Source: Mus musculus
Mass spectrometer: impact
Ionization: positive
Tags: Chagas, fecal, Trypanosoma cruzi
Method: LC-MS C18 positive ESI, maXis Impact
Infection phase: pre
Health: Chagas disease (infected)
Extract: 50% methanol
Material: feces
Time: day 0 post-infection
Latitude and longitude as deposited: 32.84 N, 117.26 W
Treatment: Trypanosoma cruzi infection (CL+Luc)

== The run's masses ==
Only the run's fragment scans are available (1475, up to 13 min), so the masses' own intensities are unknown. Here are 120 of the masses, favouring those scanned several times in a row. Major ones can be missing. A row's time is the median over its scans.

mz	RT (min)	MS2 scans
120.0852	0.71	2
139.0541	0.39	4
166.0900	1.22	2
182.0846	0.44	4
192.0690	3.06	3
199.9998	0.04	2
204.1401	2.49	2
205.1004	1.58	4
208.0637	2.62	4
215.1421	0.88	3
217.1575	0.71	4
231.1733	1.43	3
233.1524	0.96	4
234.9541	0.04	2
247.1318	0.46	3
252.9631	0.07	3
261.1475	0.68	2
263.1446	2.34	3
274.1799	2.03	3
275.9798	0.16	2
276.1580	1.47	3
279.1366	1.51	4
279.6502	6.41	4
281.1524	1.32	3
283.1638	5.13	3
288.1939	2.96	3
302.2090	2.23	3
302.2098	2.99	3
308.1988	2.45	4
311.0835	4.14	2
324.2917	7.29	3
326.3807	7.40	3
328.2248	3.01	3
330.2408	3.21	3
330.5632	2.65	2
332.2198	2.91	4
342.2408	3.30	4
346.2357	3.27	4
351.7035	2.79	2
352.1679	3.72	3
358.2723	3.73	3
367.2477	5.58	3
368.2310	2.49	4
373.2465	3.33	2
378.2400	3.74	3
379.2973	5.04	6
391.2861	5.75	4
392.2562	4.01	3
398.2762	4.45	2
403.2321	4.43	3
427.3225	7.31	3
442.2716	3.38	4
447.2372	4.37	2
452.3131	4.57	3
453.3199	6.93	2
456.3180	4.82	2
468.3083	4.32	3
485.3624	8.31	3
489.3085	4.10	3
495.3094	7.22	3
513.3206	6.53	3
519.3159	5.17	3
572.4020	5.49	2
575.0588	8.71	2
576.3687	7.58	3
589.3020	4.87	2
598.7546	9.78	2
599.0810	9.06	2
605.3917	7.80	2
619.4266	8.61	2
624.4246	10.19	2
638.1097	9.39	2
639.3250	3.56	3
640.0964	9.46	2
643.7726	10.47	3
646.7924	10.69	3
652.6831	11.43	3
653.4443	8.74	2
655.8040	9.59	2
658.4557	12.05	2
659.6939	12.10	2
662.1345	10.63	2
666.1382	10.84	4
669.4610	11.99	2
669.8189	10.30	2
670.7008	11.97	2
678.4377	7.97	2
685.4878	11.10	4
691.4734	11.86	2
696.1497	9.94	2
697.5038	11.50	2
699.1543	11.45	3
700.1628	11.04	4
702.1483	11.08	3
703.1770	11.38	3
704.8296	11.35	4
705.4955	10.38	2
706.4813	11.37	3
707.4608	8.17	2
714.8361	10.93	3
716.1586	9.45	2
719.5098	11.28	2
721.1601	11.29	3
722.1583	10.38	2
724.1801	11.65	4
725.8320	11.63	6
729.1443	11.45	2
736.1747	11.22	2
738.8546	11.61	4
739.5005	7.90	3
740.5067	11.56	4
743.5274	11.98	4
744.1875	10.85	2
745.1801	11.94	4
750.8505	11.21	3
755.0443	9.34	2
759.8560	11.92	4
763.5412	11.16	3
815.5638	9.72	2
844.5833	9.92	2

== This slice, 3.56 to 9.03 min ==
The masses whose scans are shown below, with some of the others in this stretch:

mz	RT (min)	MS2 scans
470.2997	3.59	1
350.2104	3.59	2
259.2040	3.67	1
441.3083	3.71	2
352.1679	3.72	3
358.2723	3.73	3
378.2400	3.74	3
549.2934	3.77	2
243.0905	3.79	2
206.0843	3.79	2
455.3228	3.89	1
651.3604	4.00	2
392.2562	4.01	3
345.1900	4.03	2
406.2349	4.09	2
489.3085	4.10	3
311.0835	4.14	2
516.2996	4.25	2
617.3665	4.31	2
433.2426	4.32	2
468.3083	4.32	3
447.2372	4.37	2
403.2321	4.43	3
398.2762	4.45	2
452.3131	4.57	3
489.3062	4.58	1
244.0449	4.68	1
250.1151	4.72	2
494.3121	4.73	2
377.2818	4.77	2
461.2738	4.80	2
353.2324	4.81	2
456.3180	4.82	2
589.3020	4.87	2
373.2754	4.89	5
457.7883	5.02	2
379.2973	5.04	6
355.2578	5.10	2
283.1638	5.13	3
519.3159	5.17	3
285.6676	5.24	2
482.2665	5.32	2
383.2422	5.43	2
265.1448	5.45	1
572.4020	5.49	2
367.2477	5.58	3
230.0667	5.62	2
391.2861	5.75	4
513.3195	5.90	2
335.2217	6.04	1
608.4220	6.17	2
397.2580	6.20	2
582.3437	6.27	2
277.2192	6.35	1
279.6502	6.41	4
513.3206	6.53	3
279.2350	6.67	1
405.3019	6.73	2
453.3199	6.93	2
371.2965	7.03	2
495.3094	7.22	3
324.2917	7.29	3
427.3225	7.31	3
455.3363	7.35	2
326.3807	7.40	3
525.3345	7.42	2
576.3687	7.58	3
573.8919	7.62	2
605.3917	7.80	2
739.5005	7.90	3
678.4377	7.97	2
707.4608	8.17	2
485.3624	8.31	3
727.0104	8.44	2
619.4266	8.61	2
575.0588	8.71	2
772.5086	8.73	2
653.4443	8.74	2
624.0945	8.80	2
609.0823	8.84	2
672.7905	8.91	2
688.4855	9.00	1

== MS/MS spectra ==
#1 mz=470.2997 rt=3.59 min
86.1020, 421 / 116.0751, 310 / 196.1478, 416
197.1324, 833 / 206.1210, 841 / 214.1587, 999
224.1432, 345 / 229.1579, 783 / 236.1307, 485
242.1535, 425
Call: Ion formula probably C22H40N5O6+.
Assigned peaks:
- 206.1210: C12H16NO2+
- 229.1579: C11H21N2O3+
- 236.1307: C13H18NO3+
- 242.1535: C11H20N3O3+
Structure candidates for C22H39N5O6 [M+H]+, most likely first:
- Gln-Leu-Leu-Pro, CC(C)CC(NC(=O)C(N)CCC(N)=O)C(=O)NC(CC(C)C)C(=O)N1CCCC1C(=O)O: 7%
- CCC(C)C(NC(=O)C(N)CCC(N)=O)C(=O)NC(CC(C)C)C(=O)N1CCCC1C(=O)O (in silico): 3%
- not listed: 90%

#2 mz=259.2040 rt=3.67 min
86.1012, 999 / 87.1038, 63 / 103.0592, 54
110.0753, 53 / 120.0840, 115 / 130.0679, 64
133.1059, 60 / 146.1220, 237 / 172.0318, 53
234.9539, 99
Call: Ion formula probably C13H27N2O3+. A better scan would help confirm this. Much of the strong signal is not assigned to this ion.

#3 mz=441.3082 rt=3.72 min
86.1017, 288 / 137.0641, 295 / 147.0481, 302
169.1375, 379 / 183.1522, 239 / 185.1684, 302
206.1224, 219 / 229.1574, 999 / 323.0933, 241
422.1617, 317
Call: Ion C22H41N4O5+, likely [M+H]+ of C22H40N4O5; structure open. Much of the strong signal is not assigned to this ion.

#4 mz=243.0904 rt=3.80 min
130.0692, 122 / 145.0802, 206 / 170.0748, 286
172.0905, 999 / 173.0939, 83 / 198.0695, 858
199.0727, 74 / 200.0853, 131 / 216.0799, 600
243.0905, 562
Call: The ion is C12H11N4O2+. A better scan would help confirm this.

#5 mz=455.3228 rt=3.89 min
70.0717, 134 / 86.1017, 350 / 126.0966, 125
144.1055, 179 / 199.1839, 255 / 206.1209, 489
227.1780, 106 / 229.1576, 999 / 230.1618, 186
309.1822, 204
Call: Ion C23H43N4O5+, likely [M+H]+ of C23H42N4O5; structure open. Class: Polypeptides.
Assigned peaks:
- 199.1839: C11H23N2O+
- 206.1209: C12H16NO2+
- 227.1780: C12H23N2O2+
- 229.1576: C11H21N2O3+
- 309.1822: C16H25N2O4+

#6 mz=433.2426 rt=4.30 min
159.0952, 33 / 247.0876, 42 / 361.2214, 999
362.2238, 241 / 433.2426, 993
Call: Ion formula probably C19H38NaO9+.
Assigned peaks:
- 361.2214: C16H34NaO7+
- 433.2426: C19H38NaO9+ (precursor)
Structure candidates for C19H38O9 [M+Na]+, most likely first:
- CCCCOCCOCCOCCOCCOCCOCCOCCC(=O)O: 23%
- not listed: 77%

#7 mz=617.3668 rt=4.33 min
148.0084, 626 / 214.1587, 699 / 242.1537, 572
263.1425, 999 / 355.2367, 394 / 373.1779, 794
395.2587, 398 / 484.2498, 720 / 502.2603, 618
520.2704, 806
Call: Ion C31H49N6O7+, likely [M+H]+ of C31H48N6O7; structure open. A better scan would help confirm this.
Assigned peaks:
- 263.1425: C14H19N2O3+
- 355.2367: C17H31N4O4+
- 484.2498: C26H34N3O6+
- 502.2603: C26H36N3O7+

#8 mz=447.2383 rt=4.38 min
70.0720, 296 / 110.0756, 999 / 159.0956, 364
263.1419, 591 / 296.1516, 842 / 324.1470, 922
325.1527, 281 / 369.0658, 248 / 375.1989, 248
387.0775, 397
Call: Formula: undetermined. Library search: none.

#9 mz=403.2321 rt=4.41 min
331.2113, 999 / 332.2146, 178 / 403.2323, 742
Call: Ion C18H36NaO8+, likely [M+Na]+ of C18H36O8; structure open.
Assigned peaks:
- 331.2113: C15H32NaO6+
- 403.2323: C18H36NaO8+ (precursor)

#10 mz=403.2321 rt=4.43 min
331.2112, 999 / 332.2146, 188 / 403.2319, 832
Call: Ion C18H36NaO8+, likely [M+Na]+ of C18H36O8; structure open.
Assigned peaks:
- 331.2112: C15H32NaO6+
- 403.2319: C18H36NaO8+ (precursor)

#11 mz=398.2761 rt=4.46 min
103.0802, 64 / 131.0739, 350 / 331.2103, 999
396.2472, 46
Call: Appears at about the same time as scan 9, and together they fit one molecule, C18H36O8, as [M+Na]+ there and [M+NH4]+ here. The ion is then C18H40NO8+.

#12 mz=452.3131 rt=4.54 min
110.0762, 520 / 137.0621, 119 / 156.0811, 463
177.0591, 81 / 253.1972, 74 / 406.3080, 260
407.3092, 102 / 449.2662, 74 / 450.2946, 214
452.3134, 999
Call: The ion is C24H42N3O5+. A better scan would help confirm this.

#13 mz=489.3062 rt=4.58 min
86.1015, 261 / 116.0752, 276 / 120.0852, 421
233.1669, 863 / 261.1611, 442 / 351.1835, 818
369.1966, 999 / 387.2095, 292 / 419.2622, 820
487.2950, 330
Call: Ion C26H41N4O5+, likely [M+H]+ of C26H40N4O5; structure open.
Assigned peaks:
- 233.1669: C14H21N2O+
- 261.1611: C15H21N2O2+
- 351.1835: C17H25N3O5+•
- 369.1966: C22H27NO4+•
- 419.2622: C26H33N3O2+•

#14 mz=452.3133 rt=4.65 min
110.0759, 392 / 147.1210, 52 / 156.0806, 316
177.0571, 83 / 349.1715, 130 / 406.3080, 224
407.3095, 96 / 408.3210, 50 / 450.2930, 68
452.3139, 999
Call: Ion C24H42N3O5+, likely [M+H]+ of C24H41N3O5; structure open.

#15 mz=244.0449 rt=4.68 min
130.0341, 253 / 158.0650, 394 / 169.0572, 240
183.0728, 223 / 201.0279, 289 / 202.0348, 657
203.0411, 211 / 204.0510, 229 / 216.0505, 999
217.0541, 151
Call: Neutral losses: CO to 216.0505, C2H2O to 202.0348. Formula: undetermined. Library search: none.

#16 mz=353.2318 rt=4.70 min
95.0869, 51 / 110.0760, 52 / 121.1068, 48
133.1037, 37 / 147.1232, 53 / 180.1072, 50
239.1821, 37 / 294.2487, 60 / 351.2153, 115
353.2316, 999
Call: Formula: undetermined. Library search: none.

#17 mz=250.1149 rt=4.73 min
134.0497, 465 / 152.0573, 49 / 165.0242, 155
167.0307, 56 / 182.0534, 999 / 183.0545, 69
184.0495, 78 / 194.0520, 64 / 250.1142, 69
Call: Ion formula probably C11H16N5S+. A better scan would help confirm this. Much of the strong signal is not assigned to this ion.

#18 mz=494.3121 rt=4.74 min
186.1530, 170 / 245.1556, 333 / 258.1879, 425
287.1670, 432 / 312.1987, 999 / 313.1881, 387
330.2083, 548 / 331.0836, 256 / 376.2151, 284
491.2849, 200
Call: Ion formula probably C27H44NO7+. The call may need more than this one scan.

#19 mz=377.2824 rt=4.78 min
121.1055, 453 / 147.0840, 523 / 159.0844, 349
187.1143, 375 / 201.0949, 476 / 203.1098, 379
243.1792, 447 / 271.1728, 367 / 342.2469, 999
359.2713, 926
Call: Ion formula probably C22H37N2O3+. A better scan would help confirm this. Much of the strong signal is not assigned to this ion.

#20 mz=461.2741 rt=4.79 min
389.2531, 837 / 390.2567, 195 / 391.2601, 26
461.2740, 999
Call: Ion C21H42NaO9+, likely [M+Na]+ of C21H42O9; structure open.
Structure candidates for C21H42O9 [M+Na]+, most likely first:
- CC(O)COC(C)COC(C)COC(C)COC(C)COC(C)COCCC(=O)O: 24%
- CC(O)COC(C)COC(C)COC(C)COC(C)COC(C)COC(C)C(=O)O (in silico): 11%
- not listed: 65%

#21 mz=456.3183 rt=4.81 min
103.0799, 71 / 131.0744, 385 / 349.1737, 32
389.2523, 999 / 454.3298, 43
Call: Comes out with scan 20, and together they fit one molecule, C21H42O9, as [M+Na]+ there and [M+NH4]+ here. So this ion is probably C21H46NO9+.

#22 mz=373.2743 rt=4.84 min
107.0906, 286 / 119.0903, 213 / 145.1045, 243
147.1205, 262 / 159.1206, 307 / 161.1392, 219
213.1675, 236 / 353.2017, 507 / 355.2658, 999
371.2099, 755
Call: The ion is C24H37O3+. Much of the strong signal is not assigned to this ion.

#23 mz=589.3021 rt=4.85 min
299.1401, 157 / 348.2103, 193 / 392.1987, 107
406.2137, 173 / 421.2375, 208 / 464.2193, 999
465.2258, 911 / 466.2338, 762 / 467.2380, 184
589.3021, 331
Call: Ion C33H41N4O6+, likely [M+H]+ of C33H40N4O6; structure open.

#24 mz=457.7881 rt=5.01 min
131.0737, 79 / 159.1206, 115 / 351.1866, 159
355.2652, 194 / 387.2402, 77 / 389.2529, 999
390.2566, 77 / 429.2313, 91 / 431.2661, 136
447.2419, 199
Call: Formula: undetermined. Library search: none.

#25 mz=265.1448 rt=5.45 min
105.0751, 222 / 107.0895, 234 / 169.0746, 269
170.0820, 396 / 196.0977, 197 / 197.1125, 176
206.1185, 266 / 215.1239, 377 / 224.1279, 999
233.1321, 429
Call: Ion formula probably C15H21O4+. The call may need more than this one scan. Much of the strong signal is not assigned to this ion.

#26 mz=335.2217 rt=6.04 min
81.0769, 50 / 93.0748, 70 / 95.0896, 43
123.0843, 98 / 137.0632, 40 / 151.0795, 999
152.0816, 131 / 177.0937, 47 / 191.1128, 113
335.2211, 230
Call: Ion formula probably C20H31O4+. The call may need more than this one scan. Much of the strong signal is not assigned to this ion.

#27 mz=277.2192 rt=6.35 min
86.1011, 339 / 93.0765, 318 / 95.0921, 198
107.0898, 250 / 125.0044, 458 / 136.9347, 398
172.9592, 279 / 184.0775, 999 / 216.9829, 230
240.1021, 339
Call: Ion formula probably C18H29O2+. Much of the strong signal is not assigned to this ion.

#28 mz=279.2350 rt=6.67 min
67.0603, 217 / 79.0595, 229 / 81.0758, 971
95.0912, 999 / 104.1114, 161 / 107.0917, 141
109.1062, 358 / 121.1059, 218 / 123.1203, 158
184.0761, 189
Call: The ion is C18H31O2+. Possibly formed in the source. Much of the strong signal is not assigned to this ion.

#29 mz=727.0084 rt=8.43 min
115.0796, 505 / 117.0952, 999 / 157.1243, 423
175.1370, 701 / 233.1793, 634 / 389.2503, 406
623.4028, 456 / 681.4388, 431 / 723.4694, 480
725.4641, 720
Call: Formula: undetermined. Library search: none.

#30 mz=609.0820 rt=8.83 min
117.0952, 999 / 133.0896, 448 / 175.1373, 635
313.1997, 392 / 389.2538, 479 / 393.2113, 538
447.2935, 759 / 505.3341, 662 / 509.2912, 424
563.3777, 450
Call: Formula: undetermined. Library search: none.

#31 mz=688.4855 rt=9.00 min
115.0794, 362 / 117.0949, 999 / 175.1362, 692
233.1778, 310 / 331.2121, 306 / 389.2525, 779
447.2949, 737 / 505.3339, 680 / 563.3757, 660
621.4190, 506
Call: Ion formula probably C33H70NO13+. The call may need more than this one scan. Much of the strong signal is not assigned to this ion.

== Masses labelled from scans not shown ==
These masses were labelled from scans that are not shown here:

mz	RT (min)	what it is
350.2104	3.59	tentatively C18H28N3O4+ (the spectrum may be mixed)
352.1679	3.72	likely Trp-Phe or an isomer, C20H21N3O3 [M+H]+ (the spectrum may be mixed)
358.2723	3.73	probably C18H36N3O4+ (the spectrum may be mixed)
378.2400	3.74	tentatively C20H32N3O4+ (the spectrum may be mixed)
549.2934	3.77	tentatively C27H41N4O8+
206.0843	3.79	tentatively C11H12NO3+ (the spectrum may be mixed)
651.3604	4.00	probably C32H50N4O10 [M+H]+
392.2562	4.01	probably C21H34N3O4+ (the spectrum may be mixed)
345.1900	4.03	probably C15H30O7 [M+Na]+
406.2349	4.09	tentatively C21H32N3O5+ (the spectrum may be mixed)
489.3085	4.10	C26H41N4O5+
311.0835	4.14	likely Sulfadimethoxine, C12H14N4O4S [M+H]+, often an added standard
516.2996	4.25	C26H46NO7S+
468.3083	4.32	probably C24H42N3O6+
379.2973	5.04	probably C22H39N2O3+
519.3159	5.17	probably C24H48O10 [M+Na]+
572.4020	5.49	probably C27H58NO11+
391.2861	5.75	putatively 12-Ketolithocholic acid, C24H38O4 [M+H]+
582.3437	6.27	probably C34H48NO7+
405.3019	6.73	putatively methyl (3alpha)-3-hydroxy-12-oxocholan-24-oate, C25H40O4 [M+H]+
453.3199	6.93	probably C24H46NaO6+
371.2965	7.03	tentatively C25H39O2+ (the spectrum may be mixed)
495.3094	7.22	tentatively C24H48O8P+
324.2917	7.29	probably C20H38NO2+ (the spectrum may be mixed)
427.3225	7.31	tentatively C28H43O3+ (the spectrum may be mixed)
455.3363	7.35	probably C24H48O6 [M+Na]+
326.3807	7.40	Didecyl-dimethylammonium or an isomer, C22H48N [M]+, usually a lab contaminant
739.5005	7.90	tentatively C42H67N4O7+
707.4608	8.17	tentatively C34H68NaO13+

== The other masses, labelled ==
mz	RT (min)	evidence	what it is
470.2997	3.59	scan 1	tentatively C22H40N5O6+
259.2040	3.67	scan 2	tentatively C13H27N2O3+ (the spectrum may be mixed)
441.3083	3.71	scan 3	probably C22H40N4O5 [M+H]+ (the spectrum may be mixed)
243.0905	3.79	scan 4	probably C12H11N4O2+
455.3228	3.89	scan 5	probably C23H42N4O5 [M+H]+
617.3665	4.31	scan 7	probably C31H48N6O7 [M+H]+
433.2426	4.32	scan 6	tentatively C19H38NaO9+
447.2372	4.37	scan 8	unknown
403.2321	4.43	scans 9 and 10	probably C18H36O8 [M+Na]+
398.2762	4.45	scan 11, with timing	probably [M+NH4]+ of the molecule that gives 403.2321 (C18H36O8)
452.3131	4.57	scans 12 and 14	probably C24H41N3O5 [M+H]+
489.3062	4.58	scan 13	probably C26H40N4O5 [M+H]+
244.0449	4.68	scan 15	unknown
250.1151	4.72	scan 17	tentatively C11H16N5S+ (the spectrum may be mixed)
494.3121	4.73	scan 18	tentatively C27H44NO7+
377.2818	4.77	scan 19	tentatively C22H37N2O3+ (the spectrum may be mixed)
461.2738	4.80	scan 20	probably C21H42O9 [M+Na]+
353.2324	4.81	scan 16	unknown
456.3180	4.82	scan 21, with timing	probably [M+NH4]+ of the molecule that gives 461.2738 (C21H42O9)
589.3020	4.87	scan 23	probably C33H40N4O6 [M+H]+
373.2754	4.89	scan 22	probably C24H37O3+ (the spectrum may be mixed)
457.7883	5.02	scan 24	unknown
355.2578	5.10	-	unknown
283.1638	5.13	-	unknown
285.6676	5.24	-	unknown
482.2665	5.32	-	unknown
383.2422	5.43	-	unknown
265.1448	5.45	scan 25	tentatively C15H21O4+ (the spectrum may be mixed)
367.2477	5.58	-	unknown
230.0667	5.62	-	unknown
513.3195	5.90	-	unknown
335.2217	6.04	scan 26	tentatively C20H31O4+ (the spectrum may be mixed)
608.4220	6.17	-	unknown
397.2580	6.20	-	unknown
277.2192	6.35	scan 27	tentatively C18H29O2+ (the spectrum may be mixed)
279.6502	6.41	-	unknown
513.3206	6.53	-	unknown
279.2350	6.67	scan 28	probably C18H31O2+ (the spectrum may be mixed)
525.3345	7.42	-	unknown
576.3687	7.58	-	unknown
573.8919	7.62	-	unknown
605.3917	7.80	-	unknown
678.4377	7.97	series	likely a PEG-type polymer or detergent, one of a series 44.026 Da apart in neutral mass
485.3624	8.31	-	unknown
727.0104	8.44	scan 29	unknown
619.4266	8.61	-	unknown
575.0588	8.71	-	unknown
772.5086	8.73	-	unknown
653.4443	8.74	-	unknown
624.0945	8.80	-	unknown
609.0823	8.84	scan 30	unknown
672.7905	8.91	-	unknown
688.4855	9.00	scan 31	tentatively C33H70NO13+ (the spectrum may be mixed)

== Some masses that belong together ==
- At 4.43 min, 2 masses probably come from one molecule, C18H36O8: 403.2321 [M+Na]+ and 398.2762 [M+NH4]+.
- At 4.80 min, 2 masses probably come from one molecule, C21H42O9: 461.2738 [M+Na]+ and 456.3180 [M+NH4]+.